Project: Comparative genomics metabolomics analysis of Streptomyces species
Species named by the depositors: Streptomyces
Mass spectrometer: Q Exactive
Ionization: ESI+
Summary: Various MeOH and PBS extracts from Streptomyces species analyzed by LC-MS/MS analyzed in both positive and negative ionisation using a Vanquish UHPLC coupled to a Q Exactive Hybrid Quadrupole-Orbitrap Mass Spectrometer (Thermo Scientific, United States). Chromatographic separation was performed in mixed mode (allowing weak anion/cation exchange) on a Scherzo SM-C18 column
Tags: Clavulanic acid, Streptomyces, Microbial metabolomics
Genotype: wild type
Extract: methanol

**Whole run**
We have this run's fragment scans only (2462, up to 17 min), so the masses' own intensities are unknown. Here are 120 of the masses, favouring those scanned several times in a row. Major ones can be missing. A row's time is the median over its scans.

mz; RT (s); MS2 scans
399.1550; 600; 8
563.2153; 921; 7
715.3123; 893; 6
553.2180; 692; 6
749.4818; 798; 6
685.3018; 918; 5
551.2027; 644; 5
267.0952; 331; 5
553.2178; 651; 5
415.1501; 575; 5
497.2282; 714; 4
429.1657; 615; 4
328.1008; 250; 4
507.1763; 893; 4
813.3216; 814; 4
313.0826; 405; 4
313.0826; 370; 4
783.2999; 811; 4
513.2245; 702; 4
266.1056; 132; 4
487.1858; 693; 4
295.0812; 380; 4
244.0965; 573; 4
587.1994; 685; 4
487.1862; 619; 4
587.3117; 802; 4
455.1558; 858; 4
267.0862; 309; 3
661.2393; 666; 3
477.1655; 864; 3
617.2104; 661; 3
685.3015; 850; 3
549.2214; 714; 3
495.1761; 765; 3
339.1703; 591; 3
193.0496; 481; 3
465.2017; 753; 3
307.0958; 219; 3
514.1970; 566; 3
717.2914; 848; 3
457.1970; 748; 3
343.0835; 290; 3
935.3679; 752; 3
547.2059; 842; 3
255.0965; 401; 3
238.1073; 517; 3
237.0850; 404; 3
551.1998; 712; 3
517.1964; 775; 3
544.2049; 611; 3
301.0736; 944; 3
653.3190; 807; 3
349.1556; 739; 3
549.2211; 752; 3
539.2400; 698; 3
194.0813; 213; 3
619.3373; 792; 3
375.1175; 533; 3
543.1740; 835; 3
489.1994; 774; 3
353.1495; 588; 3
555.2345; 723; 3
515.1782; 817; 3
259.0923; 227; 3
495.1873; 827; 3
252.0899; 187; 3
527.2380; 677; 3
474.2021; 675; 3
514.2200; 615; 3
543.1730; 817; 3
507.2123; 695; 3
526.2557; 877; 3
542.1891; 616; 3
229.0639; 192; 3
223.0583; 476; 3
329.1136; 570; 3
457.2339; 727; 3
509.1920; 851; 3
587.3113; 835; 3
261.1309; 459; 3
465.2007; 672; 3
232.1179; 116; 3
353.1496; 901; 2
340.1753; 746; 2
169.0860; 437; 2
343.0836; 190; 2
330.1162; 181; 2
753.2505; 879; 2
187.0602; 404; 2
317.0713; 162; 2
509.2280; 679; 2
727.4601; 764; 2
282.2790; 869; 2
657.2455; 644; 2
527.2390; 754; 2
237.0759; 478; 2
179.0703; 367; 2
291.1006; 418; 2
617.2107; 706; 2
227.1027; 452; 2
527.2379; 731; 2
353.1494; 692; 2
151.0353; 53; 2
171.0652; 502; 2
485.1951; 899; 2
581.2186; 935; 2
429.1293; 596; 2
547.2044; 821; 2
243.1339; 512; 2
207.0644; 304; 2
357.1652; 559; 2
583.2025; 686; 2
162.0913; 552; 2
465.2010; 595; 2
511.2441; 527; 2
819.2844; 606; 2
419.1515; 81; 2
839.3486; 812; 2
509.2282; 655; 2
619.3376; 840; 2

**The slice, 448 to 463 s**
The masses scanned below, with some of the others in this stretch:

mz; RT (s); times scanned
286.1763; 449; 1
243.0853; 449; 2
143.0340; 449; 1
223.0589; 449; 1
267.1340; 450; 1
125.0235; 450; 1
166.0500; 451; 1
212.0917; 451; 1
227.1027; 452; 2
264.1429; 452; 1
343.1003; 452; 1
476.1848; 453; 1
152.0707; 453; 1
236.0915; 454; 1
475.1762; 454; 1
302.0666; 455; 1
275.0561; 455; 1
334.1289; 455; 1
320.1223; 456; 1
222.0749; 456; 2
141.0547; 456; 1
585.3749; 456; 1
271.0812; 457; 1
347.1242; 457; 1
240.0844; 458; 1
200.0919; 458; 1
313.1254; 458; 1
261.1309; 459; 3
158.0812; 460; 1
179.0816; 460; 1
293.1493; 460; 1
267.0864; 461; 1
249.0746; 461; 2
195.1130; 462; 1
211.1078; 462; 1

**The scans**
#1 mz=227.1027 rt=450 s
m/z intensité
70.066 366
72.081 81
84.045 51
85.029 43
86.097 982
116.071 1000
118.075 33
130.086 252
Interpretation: Ion C10H15N2O4+, likely [M+H]+ of C10H14N2O4; structure open.
Assigned peaks: 70.066 C4H8N+; 72.081 C4H10N+; 84.045 C4H6NO+; 85.029 C4H5O2+; 86.097 C5H12N+; 116.071 C5H10NO2+; 130.086 C6H12NO2+ (C4H3NO2 lost)

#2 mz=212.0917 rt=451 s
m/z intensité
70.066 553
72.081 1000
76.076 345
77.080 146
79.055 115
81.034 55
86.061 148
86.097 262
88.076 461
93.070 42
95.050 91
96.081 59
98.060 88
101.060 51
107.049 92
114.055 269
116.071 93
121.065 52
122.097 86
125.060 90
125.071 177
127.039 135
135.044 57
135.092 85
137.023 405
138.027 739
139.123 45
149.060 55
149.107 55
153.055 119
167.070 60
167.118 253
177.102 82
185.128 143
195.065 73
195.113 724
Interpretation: Tentative composition C10H14NO4+. This ion alone may not settle the call.
Assigned peaks: 70.066 C4H8N+; 72.081 C4H10N+; 76.076 C3H10NO+; 79.055 C6H7+; 81.034 C5H5O+; 86.061 C4H8NO+; 88.076 C4H10NO+; 93.070 C7H9+; 95.050 C6H7O+; 96.081 C6H10N+; 98.060 C5H8NO+; 101.060 C5H9O2+; 107.049 C7H7O+; 114.055 C5H8NO2+ (C5H6O2 lost); 116.071 C5H10NO2+ (C5H4O2 lost); 121.065 C8H9O+ (C2H5NO3 lost); 122.097 C8H12N+ (C2H2O4 lost); 125.060 C7H9O2+ (C3H5NO2 lost); 127.039 C6H7O3+ (C4H7NO lost); 135.044 C8H7O2+ (C2H7NO2 lost); 137.023 C7H5O3+ (C3H9NO lost); 149.060 C9H9O2+ (CH5NO2 lost); 153.055 C8H9O3+ (C2H5NO lost); 167.070 C9H11O3+ (CH3NO lost)

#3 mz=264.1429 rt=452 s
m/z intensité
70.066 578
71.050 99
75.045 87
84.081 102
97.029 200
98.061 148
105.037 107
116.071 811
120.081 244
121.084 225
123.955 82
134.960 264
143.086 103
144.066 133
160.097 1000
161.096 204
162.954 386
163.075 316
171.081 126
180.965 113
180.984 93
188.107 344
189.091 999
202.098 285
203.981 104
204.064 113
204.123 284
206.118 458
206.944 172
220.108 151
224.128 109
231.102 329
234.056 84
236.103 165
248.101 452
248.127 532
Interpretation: Mass differences fit C2H4O2 to 204.123. Small ions: 161.096 C11H13O+, 160.097 C7H14NO3+, 144.066 C6H10NO3+, 143.086 C11H11+, 120.081 C8H10N+, 116.071 C5H10NO2+, 98.061 C5H8NO+, 84.081 C5H10N+. Possible markers: 120.081 (phenylalanine immonium).

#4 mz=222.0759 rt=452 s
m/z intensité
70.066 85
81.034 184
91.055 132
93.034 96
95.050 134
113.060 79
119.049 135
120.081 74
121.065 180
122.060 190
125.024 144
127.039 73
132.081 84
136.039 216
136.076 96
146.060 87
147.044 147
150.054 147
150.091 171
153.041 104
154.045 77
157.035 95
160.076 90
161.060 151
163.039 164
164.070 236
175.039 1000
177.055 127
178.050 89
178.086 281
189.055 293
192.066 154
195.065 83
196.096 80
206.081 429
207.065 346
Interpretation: Ion C11H12NO4+, likely [M+H]+ of C11H11NO4; structure open.
Assigned peaks: 70.066 C4H8N+; 81.034 C5H5O+; 91.055 C7H7+; 93.034 C6H5O+; 95.050 C6H7O+; 113.060 C6H9O2+; 119.049 C8H7O+; 120.081 C8H10N+; 121.065 C8H9O+; 122.060 C7H8NO+; 125.024 C6H5O3+ (C5H7NO lost); 127.039 C6H7O3+ (C5H5NO lost); 132.081 C9H10N+ (C2H2O4 lost); 136.039 C7H6NO2+ (C4H6O2 lost); 136.076 C8H10NO+ (C3H2O3 lost); 146.060 C9H8NO+ (C2H4O3 lost); 147.044 C9H7O2+ (C2H5NO2 lost); 150.054 C8H8NO2+ (C3H4O2 lost); 150.091 C9H12NO+ (C2O3 lost); 160.076 C10H10NO+ (CH2O3 lost); 161.060 C10H9O2+ (CH3NO2 lost); 163.039 C9H7O3+ (C2H5NO lost); 164.070 C9H10NO2+ (C2H2O2 lost); 175.039 C10H7O3+ (CH5NO lost); 177.055 C10H9O3+ (CH3NO lost); 178.050 C9H8NO3+ (C2H4O lost); 178.086 C10H12NO2+ (CO2 lost); 192.066 C10H10NO3+ (CH2O lost); 195.065 C10H11O4+ (HCN lost)

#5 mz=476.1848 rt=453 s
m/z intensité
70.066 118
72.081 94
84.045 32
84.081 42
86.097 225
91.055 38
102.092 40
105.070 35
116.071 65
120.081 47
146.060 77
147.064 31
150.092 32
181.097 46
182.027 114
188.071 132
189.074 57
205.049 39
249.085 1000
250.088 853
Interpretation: Small ions: 116.071 C5H10NO2+, 86.097 C5H12N+. Possible markers: 86.097 (leucine or isoleucine immonium).

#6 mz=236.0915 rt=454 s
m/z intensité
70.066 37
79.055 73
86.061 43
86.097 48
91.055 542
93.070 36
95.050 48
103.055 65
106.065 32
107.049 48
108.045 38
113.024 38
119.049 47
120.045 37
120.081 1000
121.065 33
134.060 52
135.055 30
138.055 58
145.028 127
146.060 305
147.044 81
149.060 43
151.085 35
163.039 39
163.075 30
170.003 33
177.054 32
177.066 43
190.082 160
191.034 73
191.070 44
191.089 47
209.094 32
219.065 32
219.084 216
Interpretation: Ion C12H14NO4+, likely [M+H]+ of C12H13NO4; structure open.
Assigned peaks: 79.055 C6H7+; 86.061 C4H8NO+; 91.055 C7H7+; 95.050 C6H7O+; 103.055 C8H7+; 107.049 C7H7O+; 119.049 C8H7O+; 120.081 C8H10N+; 134.060 C8H8NO+; 138.055 C7H8NO2+ (C5H6O2 lost); 145.028 C9H5O2+ (C3H9NO2 lost); 146.060 C9H8NO+ (C3H6O3 lost); 147.044 C9H7O2+ (C3H7NO2 lost); 149.060 C9H9O2+ (C3H5NO2 lost); 191.034 C10H7O4+ (C2H7N lost); 191.070 C11H11O3+ (CH3NO lost)

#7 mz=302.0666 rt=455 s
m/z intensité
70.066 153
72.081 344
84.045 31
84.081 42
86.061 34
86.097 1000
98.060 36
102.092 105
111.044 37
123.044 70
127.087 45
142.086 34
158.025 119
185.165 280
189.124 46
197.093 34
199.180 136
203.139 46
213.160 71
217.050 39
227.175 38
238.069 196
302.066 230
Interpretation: Small ions: 123.044 C7H7O2+, 86.097 C5H12N+. Possible markers: 86.097 (leucine or isoleucine immonium).

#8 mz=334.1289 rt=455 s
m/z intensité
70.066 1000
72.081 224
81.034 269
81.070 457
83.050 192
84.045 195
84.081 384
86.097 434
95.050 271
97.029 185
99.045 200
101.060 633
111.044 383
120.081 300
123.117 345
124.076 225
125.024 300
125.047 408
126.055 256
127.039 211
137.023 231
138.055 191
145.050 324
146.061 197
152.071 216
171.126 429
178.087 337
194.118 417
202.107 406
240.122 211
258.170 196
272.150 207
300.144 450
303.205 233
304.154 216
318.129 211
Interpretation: Small ions: 152.071 C8H10NO2+, 145.050 C6H9O4+, 138.055 C7H8NO2+, 137.023 C7H5O3+, 127.039 C6H7O3+, 126.055 C6H8NO2+, 125.024 C6H5O3+, 124.076 C7H10NO+, 123.117 C9H15+, 120.081 C8H10N+, 111.044 C6H7O2+, 101.060 C5H9O2+, 99.045 C5H7O2+, 97.029 C5H5O2+, 95.050 C6H7O+, 86.097 C5H12N+, 84.081 C5H10N+, 81.070 C6H9+, 81.034 C5H5O+, 72.081 C4H10N+. Possible markers: 120.081 (phenylalanine immonium), 86.097 (leucine or isoleucine immonium), 84.081 (lysine or pipecolate immonium).

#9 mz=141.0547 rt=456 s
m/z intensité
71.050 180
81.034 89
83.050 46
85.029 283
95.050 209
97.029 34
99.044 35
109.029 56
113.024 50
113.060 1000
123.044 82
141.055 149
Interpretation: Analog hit: 4-Hydroxy-6-methyl-2-pyrone | Cc1cc(O)cc(=O)o1 | [M+H]+ | delta +14.0157 | +CH2. Formula C7H8O3, [M+H]+. Reads as one more CH2 (methylated form or homolog). The link is tentative.
Assigned peaks: 71.050 C4H7O+ (C3H2O2 lost); 81.034 C5H5O+ (C2H4O2 lost); 85.029 C4H5O2+ (C3H4O lost); 95.050 C6H7O+ (CH2O2 lost); 99.044 C5H7O2+ (C2H2O lost); 109.029 C6H5O2+ (CH4O lost); 113.060 C6H9O2+ (CO lost); 123.044 C7H7O2+ (H2O lost); 141.055 C7H9O3+ (precursor)

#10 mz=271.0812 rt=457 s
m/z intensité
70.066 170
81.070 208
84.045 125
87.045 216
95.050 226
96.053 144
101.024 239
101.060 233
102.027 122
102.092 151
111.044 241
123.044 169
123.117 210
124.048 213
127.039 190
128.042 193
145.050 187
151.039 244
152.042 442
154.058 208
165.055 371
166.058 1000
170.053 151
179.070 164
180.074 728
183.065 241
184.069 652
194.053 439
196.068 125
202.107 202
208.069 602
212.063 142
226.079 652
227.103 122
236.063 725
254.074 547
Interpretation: Mass differences fit C6H8O6 to 95.050. Small ions: 151.039 C8H7O3+, 145.050 C6H9O4+, 127.039 C6H7O3+, 123.044 C7H7O2+, 111.044 C6H7O2+, 101.060 C5H9O2+, 101.024 C4H5O3+, 95.050 C6H7O+, 87.045 C4H7O2+, 84.045 C4H6NO+, 81.070 C6H9+.

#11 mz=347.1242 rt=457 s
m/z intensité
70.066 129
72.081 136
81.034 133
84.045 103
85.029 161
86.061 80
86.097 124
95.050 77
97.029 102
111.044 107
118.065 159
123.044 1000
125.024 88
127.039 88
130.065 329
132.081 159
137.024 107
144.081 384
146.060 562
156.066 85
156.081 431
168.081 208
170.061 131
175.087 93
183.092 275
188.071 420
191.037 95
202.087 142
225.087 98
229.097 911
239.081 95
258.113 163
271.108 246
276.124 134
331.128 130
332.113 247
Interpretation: Tentative composition C17H19N2O6+. The call may need more than this one scan.
Assigned peaks: 70.066 C4H8N+; 72.081 C4H10N+; 81.034 C5H5O+; 84.045 C4H6NO+; 85.029 C4H5O2+; 86.061 C4H8NO+; 86.097 C5H12N+; 95.050 C6H7O+; 97.029 C5H5O2+; 111.044 C6H7O2+; 118.065 C8H8N+; 123.044 C7H7O2+; 125.024 C6H5O3+; 127.039 C6H7O3+; 130.065 C9H8N+; 132.081 C9H10N+; 137.024 C7H5O3+; 144.081 C10H10N+; 146.060 C9H8NO+; 156.066 C7H10NO3+; 156.081 C11H10N+; 168.081 C12H10N+; 170.061 C11H8NO+; 175.087 C10H11N2O+; 183.092 C12H11N2+; 188.071 C11H10NO2+; 202.087 C12H12NO2+; 225.087 C10H13N2O4+; 229.097 C13H13N2O2+; 239.081 C14H11N2O2+; 258.113 C15H16NO3+ (C2H3NO3 lost); 271.108 C15H15N2O3+ (C2H4O3 lost); 276.124 C15H18NO4+ (C2HNO2 lost)
Structure candidates for C17H18N2O6 [M+H]+, most likely first: O=C(O)c1cc2c([nH]c3ccccc32)c(C(O)CC(O)C(O)CO)n1 (in silico): 0.10; none of these: 0.90

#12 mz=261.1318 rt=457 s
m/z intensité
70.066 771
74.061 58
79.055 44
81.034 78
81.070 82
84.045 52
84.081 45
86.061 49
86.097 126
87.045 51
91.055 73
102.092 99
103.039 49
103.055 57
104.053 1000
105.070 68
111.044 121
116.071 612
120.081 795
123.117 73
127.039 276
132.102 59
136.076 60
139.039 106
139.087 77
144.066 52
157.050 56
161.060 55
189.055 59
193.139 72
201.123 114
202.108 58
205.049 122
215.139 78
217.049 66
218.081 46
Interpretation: Small ions: 157.050 C7H9O4+, 139.087 C7H11N2O+, 136.076 C8H10NO+, 132.102 C6H14NO2+, 127.039 C6H7O3+, 123.117 C9H15+, 120.081 C8H10N+, 116.071 C5H10NO2+, 111.044 C6H7O2+, 105.070 C8H9+, 103.055 C8H7+, 102.092 C5H12NO+, 91.055 C7H7+, 86.097 C5H12N+, 84.045 C4H6NO+, 81.070 C6H9+, 81.034 C5H5O+. Possible markers: 120.081 (phenylalanine immonium).

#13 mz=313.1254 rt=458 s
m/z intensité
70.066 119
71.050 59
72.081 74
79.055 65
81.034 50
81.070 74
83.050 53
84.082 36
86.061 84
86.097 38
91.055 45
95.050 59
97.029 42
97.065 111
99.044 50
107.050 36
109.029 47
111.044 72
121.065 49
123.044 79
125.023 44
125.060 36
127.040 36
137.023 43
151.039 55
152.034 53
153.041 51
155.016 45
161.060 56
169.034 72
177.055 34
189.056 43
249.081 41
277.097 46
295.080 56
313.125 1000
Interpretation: Small ions: 152.034 C7H6NO3+, 125.060 C7H9O2+, 123.044 C7H7O2+, 121.065 C8H9O+, 111.044 C6H7O2+, 109.029 C6H5O2+, 107.050 C7H7O+, 99.044 C5H7O2+, 97.065 C6H9O+, 97.029 C5H5O2+, 95.050 C6H7O+, 91.055 C7H7+, 86.097 C5H12N+, 86.061 C4H8NO+, 83.050 C5H7O+, 81.070 C6H9+, 79.055 C6H7+. Possible markers: 91.055 (benzyl or tropylium), 86.097 (leucine or isoleucine immonium).

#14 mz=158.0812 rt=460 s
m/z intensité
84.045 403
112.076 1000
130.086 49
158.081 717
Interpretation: Ion formula C7H12NO3+; adduct and structure open. Class: Carboxylic acids and derivatives.
Assigned peaks: 84.045 C4H6NO+ (C3H6O2 lost); 112.076 C6H10NO+ (CH2O2 lost); 130.086 C6H12NO2+ (CO lost); 158.081 C7H12NO3+ (precursor)
Structure candidates, most likely first: 2-(ethylamino)pentanedioic acid, CCNC(CCC(=O)O)C(=O)O as [M+H-H2O]+: 0.10; 1-ethyl-5-oxopyrrolidine-2-carboxylic acid, CCN1C(=O)CCC1C(=O)O as [M+H]+: 0.06; none of these: 0.84

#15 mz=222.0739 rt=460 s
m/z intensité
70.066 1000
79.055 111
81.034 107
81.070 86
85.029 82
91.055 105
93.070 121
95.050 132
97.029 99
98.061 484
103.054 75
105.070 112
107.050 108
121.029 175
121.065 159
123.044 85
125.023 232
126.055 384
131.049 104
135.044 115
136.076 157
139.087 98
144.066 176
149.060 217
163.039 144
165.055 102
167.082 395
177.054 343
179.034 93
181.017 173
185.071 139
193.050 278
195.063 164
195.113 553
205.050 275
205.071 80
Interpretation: Ion formula C9H13NNaO4+; adduct and structure open. Class: Carboxylic acids and derivatives. This ion alone may not settle the call.
Assigned peaks: 70.066 C4H8N+; 79.055 C6H7+; 81.034 C5H5O+; 81.070 C6H9+; 85.029 C4H5O2+; 91.055 C7H7+; 93.070 C7H9+; 95.050 C6H7O+; 97.029 C5H5O2+; 98.061 C5H8NO+; 103.054 C8H7+; 105.070 C8H9+; 107.050 C7H7O+; 121.029 C7H5O2+; 121.065 C8H9O+; 123.044 C7H7O2+ (C2H6NNaO2 lost); 125.023 C6H5O3+ (C3H8NNaO lost); 126.055 C6H8NO2+ (C3H5NaO2 lost); 131.049 C9H7O+; 135.044 C8H7O2+; 136.076 C8H10NO+ (CH3NaO3 lost); 144.066 C6H10NO3+ (C3H3NaO lost); 149.060 C9H9O2+; 163.039 C9H7O3+; 165.055 C9H9O3+; 195.063 C8H12NaO4+ (HCN lost)

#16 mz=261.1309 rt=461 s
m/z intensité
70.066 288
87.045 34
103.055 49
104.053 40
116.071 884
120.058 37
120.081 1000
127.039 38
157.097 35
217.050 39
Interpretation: Small ions: 120.081 C8H10N+, 116.071 C5H10NO2+. Possible markers: 120.081 (phenylalanine immonium).

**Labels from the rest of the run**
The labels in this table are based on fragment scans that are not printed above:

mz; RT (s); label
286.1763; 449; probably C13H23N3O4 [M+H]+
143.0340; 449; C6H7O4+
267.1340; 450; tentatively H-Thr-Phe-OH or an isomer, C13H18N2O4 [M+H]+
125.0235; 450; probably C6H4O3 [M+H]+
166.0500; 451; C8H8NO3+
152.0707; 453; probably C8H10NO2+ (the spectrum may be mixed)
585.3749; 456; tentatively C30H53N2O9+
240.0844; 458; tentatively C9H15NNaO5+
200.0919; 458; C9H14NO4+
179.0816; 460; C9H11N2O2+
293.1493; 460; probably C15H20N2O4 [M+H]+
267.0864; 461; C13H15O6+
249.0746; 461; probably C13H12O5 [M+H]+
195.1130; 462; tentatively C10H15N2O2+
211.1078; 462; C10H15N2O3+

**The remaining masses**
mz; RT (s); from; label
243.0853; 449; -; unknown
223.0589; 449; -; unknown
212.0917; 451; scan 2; tentatively C10H14NO4+
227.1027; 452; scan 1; probably C10H14N2O4 [M+H]+
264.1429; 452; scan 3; unknown
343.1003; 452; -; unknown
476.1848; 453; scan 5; unknown
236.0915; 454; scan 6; probably C12H13NO4 [M+H]+
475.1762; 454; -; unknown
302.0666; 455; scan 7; unknown
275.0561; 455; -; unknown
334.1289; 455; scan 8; unknown
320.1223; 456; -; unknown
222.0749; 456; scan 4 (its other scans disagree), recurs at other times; probably C11H11NO4 [M+H]+ (perhaps background, or a peak's tail)
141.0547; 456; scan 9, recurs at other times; probably C7H8O3 [M+H]+ (perhaps background, or a peak's tail)
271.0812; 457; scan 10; unknown
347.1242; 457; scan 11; tentatively C17H19N2O6+
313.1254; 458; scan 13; unknown
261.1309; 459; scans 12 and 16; unknown
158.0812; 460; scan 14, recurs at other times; C7H12NO3+ (perhaps background, or a peak's tail)